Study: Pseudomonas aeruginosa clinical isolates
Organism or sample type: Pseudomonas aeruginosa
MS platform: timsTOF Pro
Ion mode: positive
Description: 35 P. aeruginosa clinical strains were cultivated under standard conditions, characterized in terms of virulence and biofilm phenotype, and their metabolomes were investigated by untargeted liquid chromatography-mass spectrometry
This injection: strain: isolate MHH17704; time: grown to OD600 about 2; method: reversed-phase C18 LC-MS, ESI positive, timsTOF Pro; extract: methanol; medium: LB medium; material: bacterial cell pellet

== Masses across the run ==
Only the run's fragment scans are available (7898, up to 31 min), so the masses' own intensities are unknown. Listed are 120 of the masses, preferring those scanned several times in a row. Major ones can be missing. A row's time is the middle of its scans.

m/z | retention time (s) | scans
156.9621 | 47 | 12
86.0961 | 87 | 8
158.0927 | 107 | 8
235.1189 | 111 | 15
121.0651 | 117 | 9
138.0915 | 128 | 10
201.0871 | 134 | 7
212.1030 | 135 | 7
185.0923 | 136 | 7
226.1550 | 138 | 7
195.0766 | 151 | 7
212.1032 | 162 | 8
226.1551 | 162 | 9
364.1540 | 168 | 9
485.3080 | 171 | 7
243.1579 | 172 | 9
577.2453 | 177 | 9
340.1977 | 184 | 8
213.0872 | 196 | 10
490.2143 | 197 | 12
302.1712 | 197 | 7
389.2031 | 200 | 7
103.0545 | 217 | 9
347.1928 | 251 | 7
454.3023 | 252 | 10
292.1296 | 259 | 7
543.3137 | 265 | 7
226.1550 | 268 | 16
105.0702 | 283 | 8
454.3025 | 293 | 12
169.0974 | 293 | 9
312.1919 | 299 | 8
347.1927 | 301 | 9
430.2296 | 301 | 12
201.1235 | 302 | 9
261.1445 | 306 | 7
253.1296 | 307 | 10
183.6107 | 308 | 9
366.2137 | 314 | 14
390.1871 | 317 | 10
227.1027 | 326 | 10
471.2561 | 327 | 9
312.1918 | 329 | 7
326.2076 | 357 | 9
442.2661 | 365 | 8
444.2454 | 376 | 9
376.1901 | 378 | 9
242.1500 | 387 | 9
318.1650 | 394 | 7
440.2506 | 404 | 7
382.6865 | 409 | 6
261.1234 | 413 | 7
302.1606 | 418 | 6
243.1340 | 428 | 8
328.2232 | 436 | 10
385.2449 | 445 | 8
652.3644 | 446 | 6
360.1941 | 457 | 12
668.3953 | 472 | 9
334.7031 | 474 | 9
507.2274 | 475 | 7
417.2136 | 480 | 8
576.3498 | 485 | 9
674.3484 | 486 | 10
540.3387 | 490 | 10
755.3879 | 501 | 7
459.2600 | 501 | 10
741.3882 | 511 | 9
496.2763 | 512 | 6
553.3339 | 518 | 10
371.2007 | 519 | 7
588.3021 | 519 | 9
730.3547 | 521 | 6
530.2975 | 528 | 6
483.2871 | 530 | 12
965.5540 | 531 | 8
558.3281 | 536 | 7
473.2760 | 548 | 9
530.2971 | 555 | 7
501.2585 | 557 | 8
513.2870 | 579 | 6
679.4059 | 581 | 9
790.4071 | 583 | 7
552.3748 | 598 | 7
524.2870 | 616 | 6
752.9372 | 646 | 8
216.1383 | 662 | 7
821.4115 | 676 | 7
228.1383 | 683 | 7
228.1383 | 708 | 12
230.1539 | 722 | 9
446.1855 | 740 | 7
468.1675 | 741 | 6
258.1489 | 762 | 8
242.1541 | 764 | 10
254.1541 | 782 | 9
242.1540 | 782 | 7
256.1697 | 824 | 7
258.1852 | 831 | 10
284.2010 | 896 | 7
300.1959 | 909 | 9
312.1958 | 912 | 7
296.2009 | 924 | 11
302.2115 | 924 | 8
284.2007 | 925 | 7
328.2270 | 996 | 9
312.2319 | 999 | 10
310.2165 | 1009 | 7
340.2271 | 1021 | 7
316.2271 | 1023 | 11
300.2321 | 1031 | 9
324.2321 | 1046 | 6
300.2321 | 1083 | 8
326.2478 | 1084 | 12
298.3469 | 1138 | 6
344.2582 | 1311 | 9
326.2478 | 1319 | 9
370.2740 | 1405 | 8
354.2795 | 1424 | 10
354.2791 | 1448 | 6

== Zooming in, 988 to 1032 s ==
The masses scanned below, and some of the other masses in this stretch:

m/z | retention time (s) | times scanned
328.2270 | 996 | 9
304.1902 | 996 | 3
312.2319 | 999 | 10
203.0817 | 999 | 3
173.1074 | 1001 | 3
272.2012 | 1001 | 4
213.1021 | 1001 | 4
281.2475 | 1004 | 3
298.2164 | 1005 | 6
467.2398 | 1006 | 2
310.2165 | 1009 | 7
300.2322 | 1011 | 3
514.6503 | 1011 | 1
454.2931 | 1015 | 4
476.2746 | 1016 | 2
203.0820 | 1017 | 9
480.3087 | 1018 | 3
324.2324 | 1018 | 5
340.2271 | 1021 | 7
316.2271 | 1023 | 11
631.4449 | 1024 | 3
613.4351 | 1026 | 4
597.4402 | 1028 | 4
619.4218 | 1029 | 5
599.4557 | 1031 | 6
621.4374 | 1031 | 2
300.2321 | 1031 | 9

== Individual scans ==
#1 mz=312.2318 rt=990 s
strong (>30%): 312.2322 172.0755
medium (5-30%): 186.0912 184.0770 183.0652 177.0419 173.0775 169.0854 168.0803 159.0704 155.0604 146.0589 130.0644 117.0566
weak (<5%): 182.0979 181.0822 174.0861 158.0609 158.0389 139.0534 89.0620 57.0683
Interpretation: Likely formula C21H29NO ([M+H]+, ion C21H30NO+). Confidence 0.94. Class: Quinolines and derivatives.
Peaks: 130.0644: C9H8N+ | 158.0609: C10H8NO+ | 168.0803: C12H10N+ | 172.0755: C11H10NO+ | 186.0912: C12H12NO+ | 312.2322: C21H30NO+ precursor

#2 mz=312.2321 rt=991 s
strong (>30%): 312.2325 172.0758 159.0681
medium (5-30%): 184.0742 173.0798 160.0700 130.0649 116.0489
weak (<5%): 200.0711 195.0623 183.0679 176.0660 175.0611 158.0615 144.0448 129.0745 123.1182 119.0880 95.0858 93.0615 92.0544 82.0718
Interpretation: Likely formula C21H29NO ([M+H]+, ion C21H30NO+). A better scan would help confirm this. Confidence 0.81.
Peaks: 116.0489: C8H6N+ | 130.0649: C9H8N+ | 144.0448: C9H6NO+ | 159.0681: C10H9NO+• | 172.0758: C11H10NO+ | 312.2325: C21H30NO+ precursor
Candidates for C21H29NO [M+H]+, with the chance of each: 13% 2-(3'-(2'-hexylcyclopropyl)propyl)-4-hydroxyquinoline, CCCCCCC1CC1CCCc1cc(=O)c2ccccc2[nH]1 | 7% CCCCCCCCC=CCCc1cc(=O)c2ccccc2[nH]1 (in silico) | 80% other

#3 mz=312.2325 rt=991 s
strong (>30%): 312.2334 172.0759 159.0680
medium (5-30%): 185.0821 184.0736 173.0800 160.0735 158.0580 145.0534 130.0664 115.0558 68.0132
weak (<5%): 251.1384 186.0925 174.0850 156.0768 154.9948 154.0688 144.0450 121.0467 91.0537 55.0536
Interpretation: Likely formula C21H29NO ([M+H]+, ion C21H30NO+). Confidence 0.81. Class: Quinolines and derivatives. A better scan would help confirm this.
Peaks: 55.0536: C4H7+ | 68.0132: C3H2NO+ | 91.0537: C7H7+ | 144.0450: C9H6NO+ | 145.0534: C9H7NO+• | 159.0680: C10H9NO+• | 172.0759: C11H10NO+ | 186.0925: C12H12NO+ | 312.2334: C21H30NO+ precursor
Candidates for C21H29NO [M+H]+, with the chance of each: 13% 2-(3'-(2'-hexylcyclopropyl)propyl)-4-hydroxyquinoline, CCCCCCC1CC1CCCc1cc(=O)c2ccccc2[nH]1 | 7% CCCCCCCCC=CCCc1cc(=O)c2ccccc2[nH]1 (in silico) | 80% other

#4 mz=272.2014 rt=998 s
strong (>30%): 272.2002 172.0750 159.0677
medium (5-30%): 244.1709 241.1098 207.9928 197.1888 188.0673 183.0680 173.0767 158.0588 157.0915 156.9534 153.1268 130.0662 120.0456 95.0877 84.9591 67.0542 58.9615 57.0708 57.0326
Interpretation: Likely formula C18H25NO ([M+H]+, ion C18H26NO+).

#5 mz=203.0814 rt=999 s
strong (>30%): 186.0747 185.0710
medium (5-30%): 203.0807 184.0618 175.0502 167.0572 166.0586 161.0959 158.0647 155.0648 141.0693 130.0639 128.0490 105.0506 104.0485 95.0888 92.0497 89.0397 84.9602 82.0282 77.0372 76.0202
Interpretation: [M+H]+ of C11H10N2O2, probably Vasicinone, O=c1c2ccccc2nc2n1CCC2O. A better scan would help confirm this. Confidence 0.81.
Peaks: 82.0282: C4H4NO+ | 92.0497: C6H6N+ | 128.0490: C9H6N+ | 175.0502: C9H7N2O2+ | 185.0710: C11H9N2O+ | 203.0807: C11H11N2O2+ precursor
Candidates for C11H10N2O2 [M+H]+, with the chance of each: 81% Vasicinone, O=c1c2ccccc2nc2n1CCC2O | 19% other

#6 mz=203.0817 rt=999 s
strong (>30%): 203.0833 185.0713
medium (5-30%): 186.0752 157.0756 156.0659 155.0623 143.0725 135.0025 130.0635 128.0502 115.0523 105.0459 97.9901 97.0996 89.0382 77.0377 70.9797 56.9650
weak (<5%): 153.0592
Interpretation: [M+H]+ of C11H10N2O2, probably Vasicinone, O=c1c2ccccc2nc2n1CCC2O. Confidence 0.83. Class: Diazanaphthalenes. A better scan would help confirm this.
Peaks: 77.0377: C6H5+ phenyl | 89.0382: C7H5+ | 128.0502: C9H6N+ | 157.0756: C10H9N2+ | 185.0713: C11H9N2O+ | 203.0833: C11H11N2O2+ precursor
Candidates for C11H10N2O2 [M+H]+, with the chance of each: 83% Vasicinone, O=c1c2ccccc2nc2n1CCC2O | 17% other

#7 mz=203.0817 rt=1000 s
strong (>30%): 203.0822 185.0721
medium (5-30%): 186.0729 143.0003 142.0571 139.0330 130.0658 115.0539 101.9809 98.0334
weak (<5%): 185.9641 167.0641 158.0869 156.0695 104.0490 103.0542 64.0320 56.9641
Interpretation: [M+H]+ of C11H10N2O2, probably Vasicinone, O=c1c2ccccc2nc2n1CCC2O. Confidence 0.82. Class: Diazanaphthalenes. A better scan would help confirm this.
Peaks: 104.0490: C7H6N+ | 115.0539: C9H7+ | 130.0658: C9H8N+ | 185.0721: C11H9N2O+ | 203.0822: C11H11N2O2+ precursor
Candidates for C11H10N2O2 [M+H]+, with the chance of each: 82% Vasicinone, O=c1c2ccccc2nc2n1CCC2O | 18% other

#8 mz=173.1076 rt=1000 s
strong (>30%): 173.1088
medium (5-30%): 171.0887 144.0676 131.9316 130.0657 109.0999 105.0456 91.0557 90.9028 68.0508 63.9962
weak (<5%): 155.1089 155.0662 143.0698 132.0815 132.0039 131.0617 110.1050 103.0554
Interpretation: Ion formula probably C11H13N2+. A better scan would help confirm this.

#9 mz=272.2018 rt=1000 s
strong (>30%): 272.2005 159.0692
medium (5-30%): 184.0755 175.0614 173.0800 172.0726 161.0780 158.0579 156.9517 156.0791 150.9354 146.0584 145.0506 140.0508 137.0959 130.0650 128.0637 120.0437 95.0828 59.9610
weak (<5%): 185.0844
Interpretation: Small ions: 137.0959 C9H13O+, 130.0650 C9H8N+. Often a marker: 130.0650 (indole methylene); isomers are possible.

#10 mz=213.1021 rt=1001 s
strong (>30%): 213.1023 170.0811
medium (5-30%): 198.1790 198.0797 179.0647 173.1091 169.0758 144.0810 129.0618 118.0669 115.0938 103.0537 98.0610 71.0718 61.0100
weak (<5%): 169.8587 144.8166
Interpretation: Ion formula C13H13N2O+; adduct and structure open.

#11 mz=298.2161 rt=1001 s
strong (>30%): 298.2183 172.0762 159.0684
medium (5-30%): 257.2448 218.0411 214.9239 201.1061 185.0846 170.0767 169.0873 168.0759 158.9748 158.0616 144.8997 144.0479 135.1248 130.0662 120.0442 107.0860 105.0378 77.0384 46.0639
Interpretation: Likely formula C20H27NO ([M+H]+, ion C20H28NO+). Confidence 0.81. Class: Quinolines and derivatives. A better scan would help confirm this.
Peaks: 77.0384: C6H5+ | 107.0860: C8H11+ | 120.0442: C7H6NO+ | 130.0662: C9H8N+ | 159.0684: C10H9NO+• | 172.0762: C11H10NO+ | 185.0846: C12H11NO+• | 298.2183: C20H28NO+ precursor

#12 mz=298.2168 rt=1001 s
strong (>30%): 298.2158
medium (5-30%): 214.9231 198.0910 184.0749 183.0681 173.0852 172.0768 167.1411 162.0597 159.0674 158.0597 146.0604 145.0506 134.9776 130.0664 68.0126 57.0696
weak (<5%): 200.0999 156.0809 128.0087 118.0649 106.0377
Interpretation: Likely formula C20H27NO ([M+H]+, ion C20H28NO+). Confidence 0.87.
Peaks: 57.0696: C4H9+ | 68.0126: C3H2NO+ | 118.0649: C8H8N+ | 146.0604: C9H8NO+ | 156.0809: C11H10N+ | 158.0597: C10H8NO+ | 159.0674: C10H9NO+• | 172.0768: C11H10NO+ | 198.0910: C13H12NO+ | 298.2158: C20H28NO+ precursor

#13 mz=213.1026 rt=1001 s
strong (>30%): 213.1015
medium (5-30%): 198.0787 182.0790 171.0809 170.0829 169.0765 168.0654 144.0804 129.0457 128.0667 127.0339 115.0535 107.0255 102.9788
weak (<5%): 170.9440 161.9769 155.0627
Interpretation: [M+H]+ of C13H12N2O; a weak lead is Harmine, COc1ccc2c(c1)[nH]c1c(C)nccc12 or something close to it. Confidence 0.63.
Peaks: 115.0535: C9H7+ | 129.0457: C8H5N2+ | 144.0804: C10H10N+ | 169.0765: C11H9N2+ | 171.0809: C12H11O+ | 198.0787: C12H10N2O+• | 213.1015: C13H13N2O+ precursor
Candidates for C13H12N2O [M+H]+, with the chance of each: 43% Harmine, COc1ccc2c(c1)[nH]c1c(C)nccc12 | 9% 6-Methoxyharman, COc1ccc2[nH]c3c(C)nccc3c2c1 | 48% other

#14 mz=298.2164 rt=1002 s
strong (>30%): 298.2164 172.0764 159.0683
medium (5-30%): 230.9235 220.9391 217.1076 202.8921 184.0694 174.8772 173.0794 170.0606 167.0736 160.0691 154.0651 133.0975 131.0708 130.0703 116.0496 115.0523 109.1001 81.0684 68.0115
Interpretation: Likely formula C20H27NO ([M+H]+, ion C20H28NO+). Confidence 0.85.
Peaks: 116.0496: C8H6N+ | 154.0651: C11H8N+ | 159.0683: C10H9NO+• | 170.0606: C11H8NO+ | 172.0764: C11H10NO+ | 298.2164: C20H28NO+ precursor
Candidates for C20H27NO [M+H]+, with the chance of each: 5% 3-ethyl-2-non-1-enyl-1H-quinolin-4-one, CCCCCCCC=Cc1[nH]c2ccccc2c(=O)c1CC | 4% 2-undec-3-enyl-1H-quinolin-4-one, CCCCCCCC=CCCc1cc(=O)c2ccccc2[nH]1 | 3% 2-[(Z)-undec-4-enyl]-1H-quinolin-4-one, CCCCCCC=CCCCc1cc(=O)c2ccccc2[nH]1 | 88% other

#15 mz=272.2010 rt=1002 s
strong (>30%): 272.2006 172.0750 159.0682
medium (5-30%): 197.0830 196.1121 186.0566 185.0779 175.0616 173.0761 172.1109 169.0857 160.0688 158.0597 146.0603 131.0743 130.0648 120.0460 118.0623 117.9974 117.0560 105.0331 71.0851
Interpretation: Likely formula C18H25NO ([M+H]+, ion C18H26NO+). Confidence 0.89.
Peaks: 71.0851: C5H11+ | 105.0331: C7H5O+ | 130.0648: C9H8N+ | 146.0603: C9H8NO+ | 158.0597: C10H8NO+ | 159.0682: C10H9NO+• | 172.0750: C11H10NO+ | 272.2006: C18H26NO+ precursor
Candidates for C18H25NO [M+H]+, with the chance of each: 15% 2-Nonylquinolin-4(1h)-One, CCCCCCCCCc1cc(=O)c2ccccc2[nH]1 | 85% other

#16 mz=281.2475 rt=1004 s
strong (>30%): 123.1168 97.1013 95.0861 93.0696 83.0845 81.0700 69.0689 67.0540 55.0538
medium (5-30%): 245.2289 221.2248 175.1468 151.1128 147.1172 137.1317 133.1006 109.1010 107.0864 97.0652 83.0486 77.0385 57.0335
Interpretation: Ion formula C18H33O2+; adduct and structure open. Confidence 1.00. Class: Fatty Acyls.
Peaks: 55.0538: C4H7+ | 57.0335: C3H5O+ | 67.0540: C5H7+ | 77.0385: C6H5+ | 81.0700: C6H9+ | 83.0486: C5H7O+ | 93.0696: C7H9+ | 95.0861: C7H11+ | 97.0652: C6H9O+ | 97.1013: C7H13+ | 107.0864: C8H11+ | 109.1010: C8H13+ | 123.1168: C9H15+ | 133.1006: C10H13+ | 147.1172: C11H15+ | 151.1128: C10H15O+

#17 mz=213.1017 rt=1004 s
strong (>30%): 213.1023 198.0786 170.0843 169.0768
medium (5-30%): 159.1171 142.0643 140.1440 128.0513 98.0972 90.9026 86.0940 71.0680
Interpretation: Likely formula C13H12N2O ([M+H]+, ion C13H13N2O+). A better scan would help confirm this. Confidence 0.89.
Peaks: 169.0768: C11H9N2+ | 170.0843: C11H10N2+• | 198.0786: C12H10N2O+• | 213.1023: C13H13N2O+ precursor
Candidates for C13H12N2O [M+H]+, with the chance of each: 39% Harmine, COc1ccc2c(c1)[nH]c1c(C)nccc12 | 9% 6-Methoxyharman, COc1ccc2[nH]c3c(C)nccc3c2c1 | 52% other

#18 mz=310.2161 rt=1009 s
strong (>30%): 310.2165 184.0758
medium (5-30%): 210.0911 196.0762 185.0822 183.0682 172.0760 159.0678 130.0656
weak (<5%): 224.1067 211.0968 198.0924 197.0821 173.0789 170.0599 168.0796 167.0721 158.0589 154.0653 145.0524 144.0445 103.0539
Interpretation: Tentative formulas, best first: C21H28NO+, score 0.89. The first would be C21H27NO as [M+H]+. Assuming C21H28NO+: peaks explained: 224.1067 C15H14NO+, 210.0911 C14H12NO+, 198.0924 C13H12NO+, 196.0762 C13H10NO+, 184.0758 C12H10NO+, 172.0760 C11H10NO+, 170.0599 C11H8NO+, 154.0653 C11H8N+, 144.0445 C9H6NO+, 130.0656 C9H8N+, 103.0539 C8H7+.

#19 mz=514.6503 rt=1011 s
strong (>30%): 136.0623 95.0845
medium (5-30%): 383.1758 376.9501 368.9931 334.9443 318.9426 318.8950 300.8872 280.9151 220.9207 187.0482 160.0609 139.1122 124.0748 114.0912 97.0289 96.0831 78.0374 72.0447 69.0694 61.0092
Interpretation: Small ions: 160.0609 C6H10NO4+, 139.1122 C9H15O+, 136.0623 C5H6N5+, 114.0912 C6H12NO+, 97.0289 C5H5O2+, 72.0447 C3H6NO+, 69.0694 C5H9+. Often a marker: 136.0623 (protonated adenine); isomers are possible.

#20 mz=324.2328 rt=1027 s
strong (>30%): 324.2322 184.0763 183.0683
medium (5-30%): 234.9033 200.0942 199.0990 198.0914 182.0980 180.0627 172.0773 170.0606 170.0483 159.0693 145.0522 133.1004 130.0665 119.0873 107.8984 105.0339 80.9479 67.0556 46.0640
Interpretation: Tentative formulas, best first: C22H30NO+, score 0.63. The first would be C22H29NO as [M+H]+. Assuming C22H30NO+: peaks explained: 198.0914 C13H12NO+, 184.0763 C12H10NO+, 170.0606 C11H8NO+, 133.1004 C10H13+, 105.0339 C7H5O+.

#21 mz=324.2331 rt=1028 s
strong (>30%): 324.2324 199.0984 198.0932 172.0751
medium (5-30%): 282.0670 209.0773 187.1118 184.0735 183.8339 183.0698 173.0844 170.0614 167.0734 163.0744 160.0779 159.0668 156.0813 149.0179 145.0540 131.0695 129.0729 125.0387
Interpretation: Small ions: 156.0813 C11H10N+.

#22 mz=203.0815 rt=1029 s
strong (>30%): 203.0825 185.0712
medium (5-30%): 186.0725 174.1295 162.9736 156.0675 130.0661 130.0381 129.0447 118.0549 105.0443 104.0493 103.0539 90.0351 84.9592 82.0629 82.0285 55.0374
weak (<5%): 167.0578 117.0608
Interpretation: [M+H]+ of C11H10N2O2, probably Vasicinone, O=c1c2ccccc2nc2n1CCC2O. Confidence 0.83. Class: Diazanaphthalenes. A better scan would help confirm this.
Peaks: 82.0285: C4H4NO+ | 103.0539: C8H7+ | 104.0493: C7H6N+ | 105.0443: C6H5N2+ | 129.0447: C8H5N2+ | 130.0661: C9H8N+ | 185.0712: C11H9N2O+ | 203.0825: C11H11N2O2+ precursor
Candidates for C11H10N2O2 [M+H]+, with the chance of each: 83% Vasicinone, O=c1c2ccccc2nc2n1CCC2O | 17% other

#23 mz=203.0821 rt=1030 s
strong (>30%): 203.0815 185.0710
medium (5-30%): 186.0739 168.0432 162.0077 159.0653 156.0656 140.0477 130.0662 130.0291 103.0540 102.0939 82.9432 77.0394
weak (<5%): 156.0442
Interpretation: [M+H]+ of C11H10N2O2, probably Vasicinone, O=c1c2ccccc2nc2n1CCC2O. A better scan would help confirm this. Confidence 0.76.
Peaks: 77.0394: C6H5+ phenyl | 103.0540: C8H7+ | 130.0662: C9H8N+ | 156.0442: C10H6NO+ | 185.0710: C11H9N2O+ | 203.0815: C11H11N2O2+ precursor
Candidates for C11H10N2O2 [M+H]+, with the chance of each: 76% Vasicinone, O=c1c2ccccc2nc2n1CCC2O | 24% other

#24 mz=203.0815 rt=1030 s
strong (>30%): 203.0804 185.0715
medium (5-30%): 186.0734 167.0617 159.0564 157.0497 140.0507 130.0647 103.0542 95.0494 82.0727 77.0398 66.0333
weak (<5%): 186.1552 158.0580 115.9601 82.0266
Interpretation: [M+H]+ of C11H10N2O2, probably Vasicinone, O=c1c2ccccc2nc2n1CCC2O. A better scan would help confirm this. Confidence 0.83.
Peaks: 66.0333: C4H4N+ | 95.0494: C6H7O+ | 103.0542: C8H7+ | 130.0647: C9H8N+ | 140.0507: C10H6N+ | 159.0564: C9H7N2O+ | 185.0715: C11H9N2O+ | 203.0804: C11H11N2O2+ precursor
Candidates for C11H10N2O2 [M+H]+, with the chance of each: 83% Vasicinone, O=c1c2ccccc2nc2n1CCC2O | 17% other

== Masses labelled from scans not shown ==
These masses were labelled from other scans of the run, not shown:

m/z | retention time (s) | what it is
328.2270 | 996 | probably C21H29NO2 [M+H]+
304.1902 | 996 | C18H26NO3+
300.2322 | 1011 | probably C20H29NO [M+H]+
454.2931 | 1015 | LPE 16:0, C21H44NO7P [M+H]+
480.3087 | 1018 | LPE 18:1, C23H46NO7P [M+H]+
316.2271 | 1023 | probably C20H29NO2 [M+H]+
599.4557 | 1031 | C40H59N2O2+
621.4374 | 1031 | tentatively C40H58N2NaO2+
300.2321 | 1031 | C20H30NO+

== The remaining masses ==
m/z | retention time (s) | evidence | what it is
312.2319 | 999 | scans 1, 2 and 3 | probably C21H29NO [M+H]+
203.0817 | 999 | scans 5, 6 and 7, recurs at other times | likely Vasicinone, C11H10N2O2 [M+H]+ (perhaps background, or a peak's tail)
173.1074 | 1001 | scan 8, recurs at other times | tentatively C11H13N2+ (perhaps background, or a peak's tail)
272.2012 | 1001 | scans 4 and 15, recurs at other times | probably C18H25NO [M+H]+ (perhaps background, or a peak's tail)
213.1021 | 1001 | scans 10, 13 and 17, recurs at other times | tentatively Harmine or an isomer, C13H12N2O [M+H]+ (perhaps background, or a peak's tail)
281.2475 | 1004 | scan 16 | C18H33O2+
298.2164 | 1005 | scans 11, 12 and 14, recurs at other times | probably C20H27NO [M+H]+ (perhaps background, or a peak's tail)
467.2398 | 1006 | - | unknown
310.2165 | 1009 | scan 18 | unknown
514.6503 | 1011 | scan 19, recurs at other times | unknown (perhaps background, or a peak's tail)
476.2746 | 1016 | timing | probably [M+Na]+ of the molecule that gives 454.2931 (LPE 16:0)
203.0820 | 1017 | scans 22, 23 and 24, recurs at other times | likely Vasicinone, C11H10N2O2 [M+H]+ (perhaps background, or a peak's tail)
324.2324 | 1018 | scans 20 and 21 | unknown
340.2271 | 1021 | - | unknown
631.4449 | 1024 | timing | probably [2M+H]+ of the molecule that gives 316.2271 (C20H29NO2)
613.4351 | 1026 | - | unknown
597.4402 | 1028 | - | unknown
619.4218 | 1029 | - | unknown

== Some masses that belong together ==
- At 1015 s, 2 masses probably come from one molecule, LPE 16:0 (C21H44NO7P): 454.2931 [M+H]+ and 476.2746 [M+Na]+.
- At 1023 s, 2 masses probably come from one molecule, C20H29NO2: 316.2271 [M+H]+ and 631.4449 [2M+H]+.